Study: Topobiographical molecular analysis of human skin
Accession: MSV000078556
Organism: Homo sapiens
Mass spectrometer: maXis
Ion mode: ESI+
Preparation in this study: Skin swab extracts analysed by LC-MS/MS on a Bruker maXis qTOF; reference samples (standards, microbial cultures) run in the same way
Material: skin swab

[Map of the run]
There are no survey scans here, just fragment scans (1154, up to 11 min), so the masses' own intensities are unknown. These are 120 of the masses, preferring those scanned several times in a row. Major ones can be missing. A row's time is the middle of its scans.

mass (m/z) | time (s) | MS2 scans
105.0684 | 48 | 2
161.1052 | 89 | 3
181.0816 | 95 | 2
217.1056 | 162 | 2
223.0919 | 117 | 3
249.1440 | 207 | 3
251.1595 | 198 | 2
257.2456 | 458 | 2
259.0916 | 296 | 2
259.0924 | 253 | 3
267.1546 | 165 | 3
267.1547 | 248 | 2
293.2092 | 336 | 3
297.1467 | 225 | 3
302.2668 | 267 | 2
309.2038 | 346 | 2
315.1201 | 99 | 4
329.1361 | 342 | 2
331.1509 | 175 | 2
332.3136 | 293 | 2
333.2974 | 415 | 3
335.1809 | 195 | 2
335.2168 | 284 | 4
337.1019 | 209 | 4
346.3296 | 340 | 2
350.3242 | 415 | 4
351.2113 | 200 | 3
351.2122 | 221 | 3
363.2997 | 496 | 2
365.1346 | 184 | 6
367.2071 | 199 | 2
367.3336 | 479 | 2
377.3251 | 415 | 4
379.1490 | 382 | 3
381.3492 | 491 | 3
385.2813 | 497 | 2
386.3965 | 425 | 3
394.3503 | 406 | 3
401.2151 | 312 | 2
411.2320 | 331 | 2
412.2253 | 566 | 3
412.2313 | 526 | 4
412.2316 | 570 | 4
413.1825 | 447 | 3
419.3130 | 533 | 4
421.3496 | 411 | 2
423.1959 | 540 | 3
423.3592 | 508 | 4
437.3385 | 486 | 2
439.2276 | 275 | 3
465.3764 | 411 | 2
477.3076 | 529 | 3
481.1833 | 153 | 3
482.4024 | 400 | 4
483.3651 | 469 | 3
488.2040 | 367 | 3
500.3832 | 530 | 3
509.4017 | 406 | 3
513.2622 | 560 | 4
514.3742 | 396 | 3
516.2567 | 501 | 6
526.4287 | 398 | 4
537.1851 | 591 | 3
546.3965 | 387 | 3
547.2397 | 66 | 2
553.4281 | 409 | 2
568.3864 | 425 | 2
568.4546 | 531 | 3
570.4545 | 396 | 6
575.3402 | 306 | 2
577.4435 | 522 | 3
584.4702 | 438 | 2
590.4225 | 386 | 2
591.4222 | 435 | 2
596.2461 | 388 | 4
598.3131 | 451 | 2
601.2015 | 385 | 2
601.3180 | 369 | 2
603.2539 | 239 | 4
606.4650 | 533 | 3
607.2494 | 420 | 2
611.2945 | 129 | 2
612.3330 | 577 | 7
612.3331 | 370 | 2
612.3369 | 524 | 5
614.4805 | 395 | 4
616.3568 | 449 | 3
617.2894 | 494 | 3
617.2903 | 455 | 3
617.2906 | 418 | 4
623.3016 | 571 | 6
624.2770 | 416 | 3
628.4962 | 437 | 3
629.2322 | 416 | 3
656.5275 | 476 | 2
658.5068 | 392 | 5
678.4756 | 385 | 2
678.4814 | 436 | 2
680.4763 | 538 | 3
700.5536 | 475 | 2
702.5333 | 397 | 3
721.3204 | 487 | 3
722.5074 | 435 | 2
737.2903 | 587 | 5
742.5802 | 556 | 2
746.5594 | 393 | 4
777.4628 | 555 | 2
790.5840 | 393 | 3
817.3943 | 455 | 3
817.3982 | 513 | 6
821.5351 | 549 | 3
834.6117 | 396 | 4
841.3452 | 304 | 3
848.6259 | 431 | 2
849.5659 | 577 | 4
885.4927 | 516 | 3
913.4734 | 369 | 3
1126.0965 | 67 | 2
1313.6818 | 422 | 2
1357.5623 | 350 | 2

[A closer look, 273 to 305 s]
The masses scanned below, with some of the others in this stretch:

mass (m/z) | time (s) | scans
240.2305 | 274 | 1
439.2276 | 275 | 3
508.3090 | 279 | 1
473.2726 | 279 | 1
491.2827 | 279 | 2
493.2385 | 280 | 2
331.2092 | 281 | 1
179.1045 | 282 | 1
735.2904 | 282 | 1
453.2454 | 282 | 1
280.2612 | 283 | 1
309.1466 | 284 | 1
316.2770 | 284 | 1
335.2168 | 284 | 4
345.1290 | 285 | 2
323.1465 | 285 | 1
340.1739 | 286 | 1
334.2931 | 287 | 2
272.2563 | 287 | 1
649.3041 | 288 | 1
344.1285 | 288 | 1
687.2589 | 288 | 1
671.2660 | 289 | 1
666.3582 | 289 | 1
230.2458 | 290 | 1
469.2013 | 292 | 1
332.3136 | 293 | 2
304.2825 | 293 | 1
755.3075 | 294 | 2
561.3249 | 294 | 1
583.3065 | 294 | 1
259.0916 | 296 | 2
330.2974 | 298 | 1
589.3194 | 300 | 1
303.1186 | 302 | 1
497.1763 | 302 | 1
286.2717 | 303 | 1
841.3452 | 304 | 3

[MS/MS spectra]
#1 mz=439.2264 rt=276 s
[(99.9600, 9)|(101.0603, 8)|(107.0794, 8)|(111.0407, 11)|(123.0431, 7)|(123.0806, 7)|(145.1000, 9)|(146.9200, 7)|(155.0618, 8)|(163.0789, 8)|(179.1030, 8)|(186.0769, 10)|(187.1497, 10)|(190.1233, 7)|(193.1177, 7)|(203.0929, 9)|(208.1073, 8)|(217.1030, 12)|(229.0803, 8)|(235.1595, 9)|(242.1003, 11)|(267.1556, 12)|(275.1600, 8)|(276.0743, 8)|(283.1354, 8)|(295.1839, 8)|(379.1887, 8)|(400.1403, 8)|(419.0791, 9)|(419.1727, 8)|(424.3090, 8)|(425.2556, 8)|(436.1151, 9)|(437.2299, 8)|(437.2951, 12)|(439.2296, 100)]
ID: Tentative composition C21H36NaO8+. Another ion of the same compound would help confirm this.

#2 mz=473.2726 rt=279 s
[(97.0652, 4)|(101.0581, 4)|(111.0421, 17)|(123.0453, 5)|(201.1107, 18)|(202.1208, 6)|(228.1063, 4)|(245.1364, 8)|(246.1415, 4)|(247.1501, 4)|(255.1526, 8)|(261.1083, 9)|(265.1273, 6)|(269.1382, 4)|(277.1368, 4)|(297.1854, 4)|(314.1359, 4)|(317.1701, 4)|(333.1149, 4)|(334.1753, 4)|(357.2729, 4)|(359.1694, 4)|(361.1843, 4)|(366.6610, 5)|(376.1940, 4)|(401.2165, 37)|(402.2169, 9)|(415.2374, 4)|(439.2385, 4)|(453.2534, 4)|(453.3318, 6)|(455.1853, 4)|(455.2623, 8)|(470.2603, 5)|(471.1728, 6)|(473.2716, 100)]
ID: Ion formula C24H41O9+; adduct and structure open. Another ion of the same compound would help confirm this. Estimated probability 0.94.
Peak assignments: 473.2716 C24H41O9+ precursor | 455.2623 C24H39O8+ (H2O lost) | 401.2165 C20H33O8+ (C4H8O lost) | 361.1843 C17H29O8+ | 359.1694 C17H27O8+ | 333.1149 C14H21O9+ | 269.1382 C14H21O5+ | 265.1273 C11H21O7+ | 247.1501 C12H23O5+ | 245.1364 C12H21O5+ | 201.1107 C10H17O4+ | 123.0453 C7H7O2+ | 111.0421 C6H7O2+ | 101.0581 C5H9O2+ | 97.0652 C6H9O+

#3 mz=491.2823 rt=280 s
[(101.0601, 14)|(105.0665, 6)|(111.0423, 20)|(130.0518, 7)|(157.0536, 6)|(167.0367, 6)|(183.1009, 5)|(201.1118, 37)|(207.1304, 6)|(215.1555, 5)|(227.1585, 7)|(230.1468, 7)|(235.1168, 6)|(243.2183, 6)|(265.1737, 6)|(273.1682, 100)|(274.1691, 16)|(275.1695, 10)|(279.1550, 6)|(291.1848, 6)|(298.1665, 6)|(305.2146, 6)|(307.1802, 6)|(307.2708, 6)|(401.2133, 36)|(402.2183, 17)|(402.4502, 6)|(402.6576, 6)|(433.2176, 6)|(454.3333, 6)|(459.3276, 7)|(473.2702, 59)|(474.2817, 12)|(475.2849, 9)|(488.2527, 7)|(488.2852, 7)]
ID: Tentatively O=C(CCCCC(=O)OCCCCOC(=O)CCCCC(=O)OCCCCO)OCCCCO (C24H42O10, [M+H]+). Estimated probability 0.59. Class: Carboxylic acids and derivatives.
Peak assignments: 473.2702 C24H41O9+ (H2O lost) | 401.2133 C20H33O8+ (C4H10O2 lost) | 273.1682 C14H25O5+ | 235.1168 C10H19O6+ | 201.1118 C10H17O4+ | 183.1009 C10H15O3+ | 111.0423 C6H7O2+ | 101.0601 C5H9O2+
Ranked candidates for C24H42O10 [M+H]+: O=C(CCCCC(=O)OCCCCOC(=O)CCCCC(=O)OCCCCO)OCCCCO (59%) | other (41%)

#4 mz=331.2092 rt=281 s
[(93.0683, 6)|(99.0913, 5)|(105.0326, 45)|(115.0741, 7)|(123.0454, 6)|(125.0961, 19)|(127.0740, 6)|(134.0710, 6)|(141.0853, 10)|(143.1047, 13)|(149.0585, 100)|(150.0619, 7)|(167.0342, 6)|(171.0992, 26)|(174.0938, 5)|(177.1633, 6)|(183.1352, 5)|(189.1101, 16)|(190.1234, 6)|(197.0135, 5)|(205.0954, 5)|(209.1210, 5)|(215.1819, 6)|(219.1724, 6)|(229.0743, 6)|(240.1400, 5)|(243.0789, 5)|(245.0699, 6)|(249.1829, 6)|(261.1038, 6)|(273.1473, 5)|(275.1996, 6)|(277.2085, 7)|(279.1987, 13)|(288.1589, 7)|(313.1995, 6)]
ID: Tentative composition C17H31O6+. This scan alone may not settle the call. Estimated probability 0.64.
Peak assignments: 313.1995 C17H29O5+ (H2O lost) | 249.1829 C16H25O2+ | 219.1724 C15H23O+ | 189.1101 C9H17O4+ | 183.1352 C11H19O2+ | 177.1633 C13H21+ | 171.0992 C9H15O3+ | 167.0342 C8H7O4+ | 149.0585 C9H9O2+ | 143.1047 C8H15O2+ | 127.0740 C7H11O2+ | 125.0961 C8H13O+ | 115.0741 C6H11O2+ | 105.0326 C7H5O+ | 93.0683 C7H9+

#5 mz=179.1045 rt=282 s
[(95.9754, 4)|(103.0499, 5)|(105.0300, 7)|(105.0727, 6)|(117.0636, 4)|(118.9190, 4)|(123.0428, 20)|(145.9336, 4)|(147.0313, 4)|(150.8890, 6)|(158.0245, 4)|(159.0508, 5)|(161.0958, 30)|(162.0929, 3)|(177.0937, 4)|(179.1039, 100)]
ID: Tentative composition C11H15O2+. This scan alone may not settle the call.

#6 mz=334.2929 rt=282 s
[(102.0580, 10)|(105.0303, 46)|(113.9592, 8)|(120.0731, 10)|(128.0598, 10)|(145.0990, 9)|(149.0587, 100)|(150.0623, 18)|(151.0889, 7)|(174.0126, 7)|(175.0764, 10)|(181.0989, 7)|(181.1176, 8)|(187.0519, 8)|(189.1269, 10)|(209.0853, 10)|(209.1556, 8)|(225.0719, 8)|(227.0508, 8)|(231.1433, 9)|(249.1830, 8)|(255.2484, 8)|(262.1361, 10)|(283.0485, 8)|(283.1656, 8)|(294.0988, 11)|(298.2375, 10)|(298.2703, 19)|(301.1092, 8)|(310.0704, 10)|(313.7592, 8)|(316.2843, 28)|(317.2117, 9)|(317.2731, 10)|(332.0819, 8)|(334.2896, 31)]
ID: Tentative composition C18H40NO4+. Another ion of the same compound would help confirm this.

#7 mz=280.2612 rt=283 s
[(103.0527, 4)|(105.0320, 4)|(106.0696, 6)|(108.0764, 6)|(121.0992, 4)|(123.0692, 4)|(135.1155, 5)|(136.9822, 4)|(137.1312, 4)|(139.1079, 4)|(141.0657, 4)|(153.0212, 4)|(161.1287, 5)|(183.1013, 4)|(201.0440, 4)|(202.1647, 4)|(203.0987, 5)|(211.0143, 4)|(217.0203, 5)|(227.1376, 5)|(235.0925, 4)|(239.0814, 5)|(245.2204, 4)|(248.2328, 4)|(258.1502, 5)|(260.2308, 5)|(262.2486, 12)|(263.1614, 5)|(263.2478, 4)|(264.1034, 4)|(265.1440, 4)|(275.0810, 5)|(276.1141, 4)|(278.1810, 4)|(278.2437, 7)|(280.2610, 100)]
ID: Tentative composition C18H34NO+. This scan alone may not settle the call.

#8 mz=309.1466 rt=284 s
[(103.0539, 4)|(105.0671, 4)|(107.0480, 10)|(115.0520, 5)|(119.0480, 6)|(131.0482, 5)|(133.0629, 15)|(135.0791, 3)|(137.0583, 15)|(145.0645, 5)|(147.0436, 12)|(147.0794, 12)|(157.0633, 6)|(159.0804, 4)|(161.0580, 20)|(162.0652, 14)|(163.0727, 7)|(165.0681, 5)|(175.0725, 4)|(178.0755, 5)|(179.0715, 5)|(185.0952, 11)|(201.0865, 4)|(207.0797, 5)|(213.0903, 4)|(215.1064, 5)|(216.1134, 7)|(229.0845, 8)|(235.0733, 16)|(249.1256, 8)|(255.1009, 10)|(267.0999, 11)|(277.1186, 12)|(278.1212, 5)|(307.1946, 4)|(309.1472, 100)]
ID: Reads as calcium adduct ion (CaC12H29O4S+). Estimated probability 0.55.

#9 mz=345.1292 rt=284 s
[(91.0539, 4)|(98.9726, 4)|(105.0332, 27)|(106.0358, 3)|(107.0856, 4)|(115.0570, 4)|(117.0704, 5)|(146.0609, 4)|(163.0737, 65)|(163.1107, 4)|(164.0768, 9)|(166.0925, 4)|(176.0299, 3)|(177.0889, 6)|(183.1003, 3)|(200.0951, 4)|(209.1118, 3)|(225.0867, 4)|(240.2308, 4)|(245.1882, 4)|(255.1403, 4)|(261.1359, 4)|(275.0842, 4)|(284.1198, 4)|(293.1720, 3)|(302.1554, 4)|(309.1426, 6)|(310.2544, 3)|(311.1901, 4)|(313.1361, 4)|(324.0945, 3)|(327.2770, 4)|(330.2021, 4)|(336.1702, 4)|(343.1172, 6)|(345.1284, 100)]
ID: Tentative composition C19H21O6+. This scan alone may not settle the call. Estimated probability 0.75.
Peak assignments: 345.1284 C19H21O6+ precursor | 183.1003 C10H15O3+ | 177.0889 C11H13O2+ | 163.1107 C11H15O+ | 163.0737 C10H11O2+ | 117.0704 C9H9+ | 107.0856 C8H11+ | 105.0332 C7H5O+ | 91.0539 C7H7+

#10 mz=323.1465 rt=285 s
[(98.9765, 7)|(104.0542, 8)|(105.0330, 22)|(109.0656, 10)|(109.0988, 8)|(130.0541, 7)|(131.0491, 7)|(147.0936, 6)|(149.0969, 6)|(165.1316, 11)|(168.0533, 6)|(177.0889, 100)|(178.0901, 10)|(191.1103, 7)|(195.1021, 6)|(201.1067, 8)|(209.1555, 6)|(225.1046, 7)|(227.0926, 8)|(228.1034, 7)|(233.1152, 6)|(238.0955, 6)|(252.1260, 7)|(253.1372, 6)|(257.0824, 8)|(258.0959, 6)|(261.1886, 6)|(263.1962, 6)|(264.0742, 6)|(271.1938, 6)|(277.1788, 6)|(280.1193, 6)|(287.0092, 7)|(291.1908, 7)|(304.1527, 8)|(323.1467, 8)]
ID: C17H23O6+; most likely C17H22O6 as [M+H]+. No structure assigned. This scan alone may not settle the call. Estimated probability 0.82.
Peak assignments: 323.1467 C17H23O6+ precursor | 257.0824 C15H13O4+ | 233.1152 C14H17O3+ (C3H6O3 lost) | 227.0926 C11H15O5+ (C6H8O lost) | 195.1021 C11H15O3+ | 177.0889 C11H13O2+ | 149.0969 C10H13O+ | 131.0491 C9H7O+ | 109.0988 C8H13+ | 109.0656 C7H9O+ | 105.0330 C7H5O+

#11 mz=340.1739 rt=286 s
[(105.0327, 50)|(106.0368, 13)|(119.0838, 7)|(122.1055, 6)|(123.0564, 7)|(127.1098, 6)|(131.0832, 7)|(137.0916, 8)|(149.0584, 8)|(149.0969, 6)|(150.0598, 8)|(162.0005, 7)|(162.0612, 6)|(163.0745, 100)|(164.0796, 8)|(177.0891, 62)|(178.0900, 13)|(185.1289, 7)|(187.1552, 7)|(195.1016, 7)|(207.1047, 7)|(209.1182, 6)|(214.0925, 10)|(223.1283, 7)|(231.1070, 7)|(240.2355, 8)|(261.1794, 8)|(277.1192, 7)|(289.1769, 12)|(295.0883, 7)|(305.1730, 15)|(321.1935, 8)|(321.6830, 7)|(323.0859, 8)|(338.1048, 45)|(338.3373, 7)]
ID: Appears at about the same time as scan 10, and together they fit one molecule, C17H22O6, as [M+H]+ there and [M+NH4]+ here. That would make the ion C17H26NO6+.
Peak assignments: 195.1016 C11H15O3+ | 177.0891 C11H13O2+ | 163.0745 C10H11O2+ | 162.0005 C4H4NO6+ | 149.0969 C10H13O+ | 149.0584 C9H9O2+ | 131.0832 C10H11+ | 127.1098 C8H15O+ | 119.0838 C9H11+ | 105.0327 C7H5O+

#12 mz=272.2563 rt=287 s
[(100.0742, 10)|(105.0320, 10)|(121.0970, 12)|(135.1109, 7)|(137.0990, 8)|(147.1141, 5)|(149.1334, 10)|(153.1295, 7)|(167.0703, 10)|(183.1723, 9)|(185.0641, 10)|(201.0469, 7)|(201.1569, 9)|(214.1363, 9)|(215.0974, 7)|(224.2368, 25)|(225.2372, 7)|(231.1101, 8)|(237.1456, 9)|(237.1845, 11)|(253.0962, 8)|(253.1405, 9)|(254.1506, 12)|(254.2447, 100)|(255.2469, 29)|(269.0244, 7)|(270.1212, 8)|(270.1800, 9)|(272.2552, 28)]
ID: Ion formula C16H34NO2+; adduct and structure open. This scan alone may not settle the call. Estimated probability 0.92.
Peak assignments: 272.2552 C16H34NO2+ precursor | 254.2447 C16H32NO+ (H2O lost) | 224.2368 C15H30N+ (CH4O2 lost) | 183.1723 C12H23O+ (C4H11NO lost) | 149.1334 C11H17+ | 147.1141 C11H15+ | 100.0742 C5H10NO+

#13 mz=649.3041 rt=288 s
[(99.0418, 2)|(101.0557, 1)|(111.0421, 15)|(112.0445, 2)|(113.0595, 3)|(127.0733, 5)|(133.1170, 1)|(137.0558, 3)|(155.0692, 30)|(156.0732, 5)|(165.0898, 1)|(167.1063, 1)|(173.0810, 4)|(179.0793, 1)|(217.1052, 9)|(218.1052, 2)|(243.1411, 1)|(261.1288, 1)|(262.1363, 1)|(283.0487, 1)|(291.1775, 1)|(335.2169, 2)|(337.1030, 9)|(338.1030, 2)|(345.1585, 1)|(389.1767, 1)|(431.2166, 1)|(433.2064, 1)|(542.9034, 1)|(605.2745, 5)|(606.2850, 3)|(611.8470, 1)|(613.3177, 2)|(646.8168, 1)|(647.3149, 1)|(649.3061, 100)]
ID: Tentative composition C30H49O15+. Estimated probability 0.66.
Peak assignments: 649.3061 C30H49O15+ precursor | 605.2745 C28H45O14+ (C2H4O lost) | 433.2064 C20H33O10+ | 389.1767 C18H29O9+ | 335.2169 C20H31O4+ | 291.1775 C14H27O6+ | 217.1052 C10H17O5+ | 173.0810 C8H13O4+ | 155.0692 C8H11O3+ | 127.0733 C7H11O2+ | 113.0595 C6H9O2+ | 111.0421 C6H7O2+ | 99.0418 C5H7O2+
Ranked candidates for C30H48O15 [M+H]+: O=C1CCCCC(=O)OCCOCCOC(=O)CCCCC(=O)OCCOCCOC(=O)CCCCC(=O)OCCOCCO1 (in silico) (22%) | other (78%)

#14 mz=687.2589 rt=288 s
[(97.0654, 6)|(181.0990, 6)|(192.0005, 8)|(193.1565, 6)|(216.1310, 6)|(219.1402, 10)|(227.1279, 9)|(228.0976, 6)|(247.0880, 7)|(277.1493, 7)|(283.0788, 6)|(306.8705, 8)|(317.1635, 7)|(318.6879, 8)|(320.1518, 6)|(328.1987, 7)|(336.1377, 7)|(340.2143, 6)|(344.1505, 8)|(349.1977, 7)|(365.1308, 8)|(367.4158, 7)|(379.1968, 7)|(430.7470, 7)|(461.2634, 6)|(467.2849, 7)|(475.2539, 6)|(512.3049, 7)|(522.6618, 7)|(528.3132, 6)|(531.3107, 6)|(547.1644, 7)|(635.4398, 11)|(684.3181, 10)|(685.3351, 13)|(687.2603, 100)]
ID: C30H48KO15+; most likely C30H48O15 as [M+K]+. No structure assigned. Another ion of the same compound would help confirm this. Estimated probability 0.79.
Peak assignments: 687.2603 C30H48KO15+ precursor | 461.2634 C25H42KO5+ | 349.1977 C20H29O5+ | 317.1635 C21H26K+ | 283.0788 C13H15O7+ | 247.0880 C16H16K+ | 227.1279 C12H19O4+ | 193.1565 C13H21O+ | 97.0654 C6H9O+

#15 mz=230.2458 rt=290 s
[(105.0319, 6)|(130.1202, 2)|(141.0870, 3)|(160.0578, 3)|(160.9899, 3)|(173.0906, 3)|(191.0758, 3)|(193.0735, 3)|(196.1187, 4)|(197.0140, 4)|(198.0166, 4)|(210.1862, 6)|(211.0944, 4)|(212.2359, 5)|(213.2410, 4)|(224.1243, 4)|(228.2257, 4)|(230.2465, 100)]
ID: Tentative composition C14H32NO+. This scan alone may not settle the call.

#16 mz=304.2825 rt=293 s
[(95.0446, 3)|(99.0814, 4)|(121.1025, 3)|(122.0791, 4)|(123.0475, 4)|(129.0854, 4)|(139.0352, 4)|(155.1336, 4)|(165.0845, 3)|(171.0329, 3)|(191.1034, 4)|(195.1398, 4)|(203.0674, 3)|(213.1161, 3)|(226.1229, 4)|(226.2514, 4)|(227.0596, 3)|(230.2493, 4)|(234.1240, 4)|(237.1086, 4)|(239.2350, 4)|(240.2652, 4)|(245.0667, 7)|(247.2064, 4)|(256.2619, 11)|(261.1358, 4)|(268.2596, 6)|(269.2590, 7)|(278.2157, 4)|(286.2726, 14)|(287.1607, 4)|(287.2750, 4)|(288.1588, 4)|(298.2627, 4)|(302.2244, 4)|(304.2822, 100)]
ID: Tentative composition C17H38NO3+. This scan alone may not settle the call.

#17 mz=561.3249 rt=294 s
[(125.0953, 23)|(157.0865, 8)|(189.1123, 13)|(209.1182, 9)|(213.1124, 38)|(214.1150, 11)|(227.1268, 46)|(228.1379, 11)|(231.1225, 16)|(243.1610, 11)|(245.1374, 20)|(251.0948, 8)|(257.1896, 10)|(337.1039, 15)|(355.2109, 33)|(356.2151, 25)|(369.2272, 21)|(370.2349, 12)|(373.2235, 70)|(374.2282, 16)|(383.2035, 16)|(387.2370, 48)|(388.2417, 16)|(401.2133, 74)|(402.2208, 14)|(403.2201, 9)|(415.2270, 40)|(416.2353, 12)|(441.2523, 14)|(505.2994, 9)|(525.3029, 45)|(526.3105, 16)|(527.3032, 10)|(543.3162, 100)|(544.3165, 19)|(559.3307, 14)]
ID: Tentative composition C28H49O11+.
Peak assignments: 543.3162 C28H47O10+ (H2O lost) | 525.3029 C28H45O9+ (2 H2O lost) | 505.2994 C25H45O10+ (C3H4O lost) | 415.2270 C21H35O8+ | 401.2133 C20H33O8+ | 387.2370 C20H35O7+ | 383.2035 C20H31O7+ | 373.2235 C19H33O7+ | 369.2272 C20H33O6+ | 355.2109 C19H31O6+ | 257.1896 C18H25O+ | 245.1374 C12H21O5+ | 231.1225 C11H19O5+ | 227.1268 C12H19O4+ | 213.1124 C11H17O4+ | 209.1182 C12H17O3+ | 189.1123 C9H17O4+ | 157.0865 C8H13O3+ | 125.0953 C8H13O+

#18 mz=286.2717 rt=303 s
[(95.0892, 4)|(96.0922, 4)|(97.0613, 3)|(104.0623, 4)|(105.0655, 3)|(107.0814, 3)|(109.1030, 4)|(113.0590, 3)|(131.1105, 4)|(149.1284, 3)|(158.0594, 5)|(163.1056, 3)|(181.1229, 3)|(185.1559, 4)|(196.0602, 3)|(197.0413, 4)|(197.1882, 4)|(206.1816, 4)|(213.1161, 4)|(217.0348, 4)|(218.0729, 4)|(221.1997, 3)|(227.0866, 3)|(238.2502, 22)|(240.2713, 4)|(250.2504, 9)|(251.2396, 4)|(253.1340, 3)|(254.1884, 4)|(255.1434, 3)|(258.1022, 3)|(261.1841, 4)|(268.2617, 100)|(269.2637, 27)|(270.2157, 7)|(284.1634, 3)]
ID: C17H36NO2+; most likely C17H35NO2 as [M+H]+. No structure assigned. Estimated probability 0.90.
Peak assignments: 268.2617 C17H34NO+ (H2O lost) | 250.2504 C17H32N+ (2 H2O lost) | 238.2502 C16H32N+ (CH4O2 lost)

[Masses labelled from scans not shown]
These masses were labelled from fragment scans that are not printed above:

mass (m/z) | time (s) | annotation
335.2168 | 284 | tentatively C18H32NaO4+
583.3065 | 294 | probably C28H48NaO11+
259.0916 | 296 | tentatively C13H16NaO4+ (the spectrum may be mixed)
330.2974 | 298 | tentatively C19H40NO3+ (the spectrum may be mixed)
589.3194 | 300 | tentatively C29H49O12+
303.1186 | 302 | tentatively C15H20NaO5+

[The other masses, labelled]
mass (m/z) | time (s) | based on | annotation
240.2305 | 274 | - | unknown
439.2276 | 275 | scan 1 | tentatively C21H36NaO8+
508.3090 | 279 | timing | probably [M+NH4]+ of the molecule that gives 491.2827 (C24H42O10), usually a lab contaminant
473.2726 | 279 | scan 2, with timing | probably [M+H-H2O]+ of the molecule that gives 491.2827 (C24H42O10), usually a lab contaminant
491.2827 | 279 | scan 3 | tentatively O=C(CCCCC(=O)OCCCCOC(=O)CCCCC(=O)OCCCCO)OCCCCO, C24H42O10 [M+H]+, usually a lab contaminant
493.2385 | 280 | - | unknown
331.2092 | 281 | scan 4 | tentatively C17H31O6+
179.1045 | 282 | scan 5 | tentatively C11H15O2+
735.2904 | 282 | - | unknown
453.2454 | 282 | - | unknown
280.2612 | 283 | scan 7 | tentatively C18H34NO+
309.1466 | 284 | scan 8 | probably a calcium adduct ion
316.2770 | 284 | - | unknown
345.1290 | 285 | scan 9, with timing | tentatively C19H21O6+, though it may just be [M+Na]+ of the molecule that gives 323.1465 (C17H22O6)
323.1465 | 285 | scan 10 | probably C17H22O6 [M+H]+
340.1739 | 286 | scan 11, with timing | probably [M+NH4]+ of the molecule that gives 323.1465 (C17H22O6)
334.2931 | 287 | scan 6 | tentatively C18H40NO4+
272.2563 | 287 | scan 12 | probably C16H34NO2+
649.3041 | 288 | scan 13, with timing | probably [M+H]+ of the molecule that gives 687.2589 (C30H48O15)
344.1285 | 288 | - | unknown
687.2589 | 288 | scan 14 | probably C30H48O15 [M+K]+
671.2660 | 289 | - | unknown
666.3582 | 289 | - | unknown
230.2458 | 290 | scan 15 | tentatively C14H32NO+
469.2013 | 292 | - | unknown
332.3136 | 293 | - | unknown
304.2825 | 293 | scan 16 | tentatively C17H38NO3+
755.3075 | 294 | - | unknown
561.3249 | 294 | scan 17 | tentatively C28H49O11+
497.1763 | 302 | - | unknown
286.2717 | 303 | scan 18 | probably C17H35NO2 [M+H]+
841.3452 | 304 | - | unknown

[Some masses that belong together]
- At 279 s, 3 masses probably come from one molecule, tentatively O=C(CCCCC(=O)OCCCCOC(=O)CCCCC(=O)OCCCCO)OCCCCO (C24H42O10), usually a lab contaminant: 491.2827 [M+H]+, 508.3090 [M+NH4]+ and 473.2726 [M+H-H2O]+.
- At 285 s, 2 masses probably come from one molecule, C17H22O6: 323.1465 [M+H]+ and 340.1739 [M+NH4]+.
- At 288 s, 2 masses probably come from one molecule, C30H48O15: 687.2589 [M+K]+ and 649.3041 [M+H]+.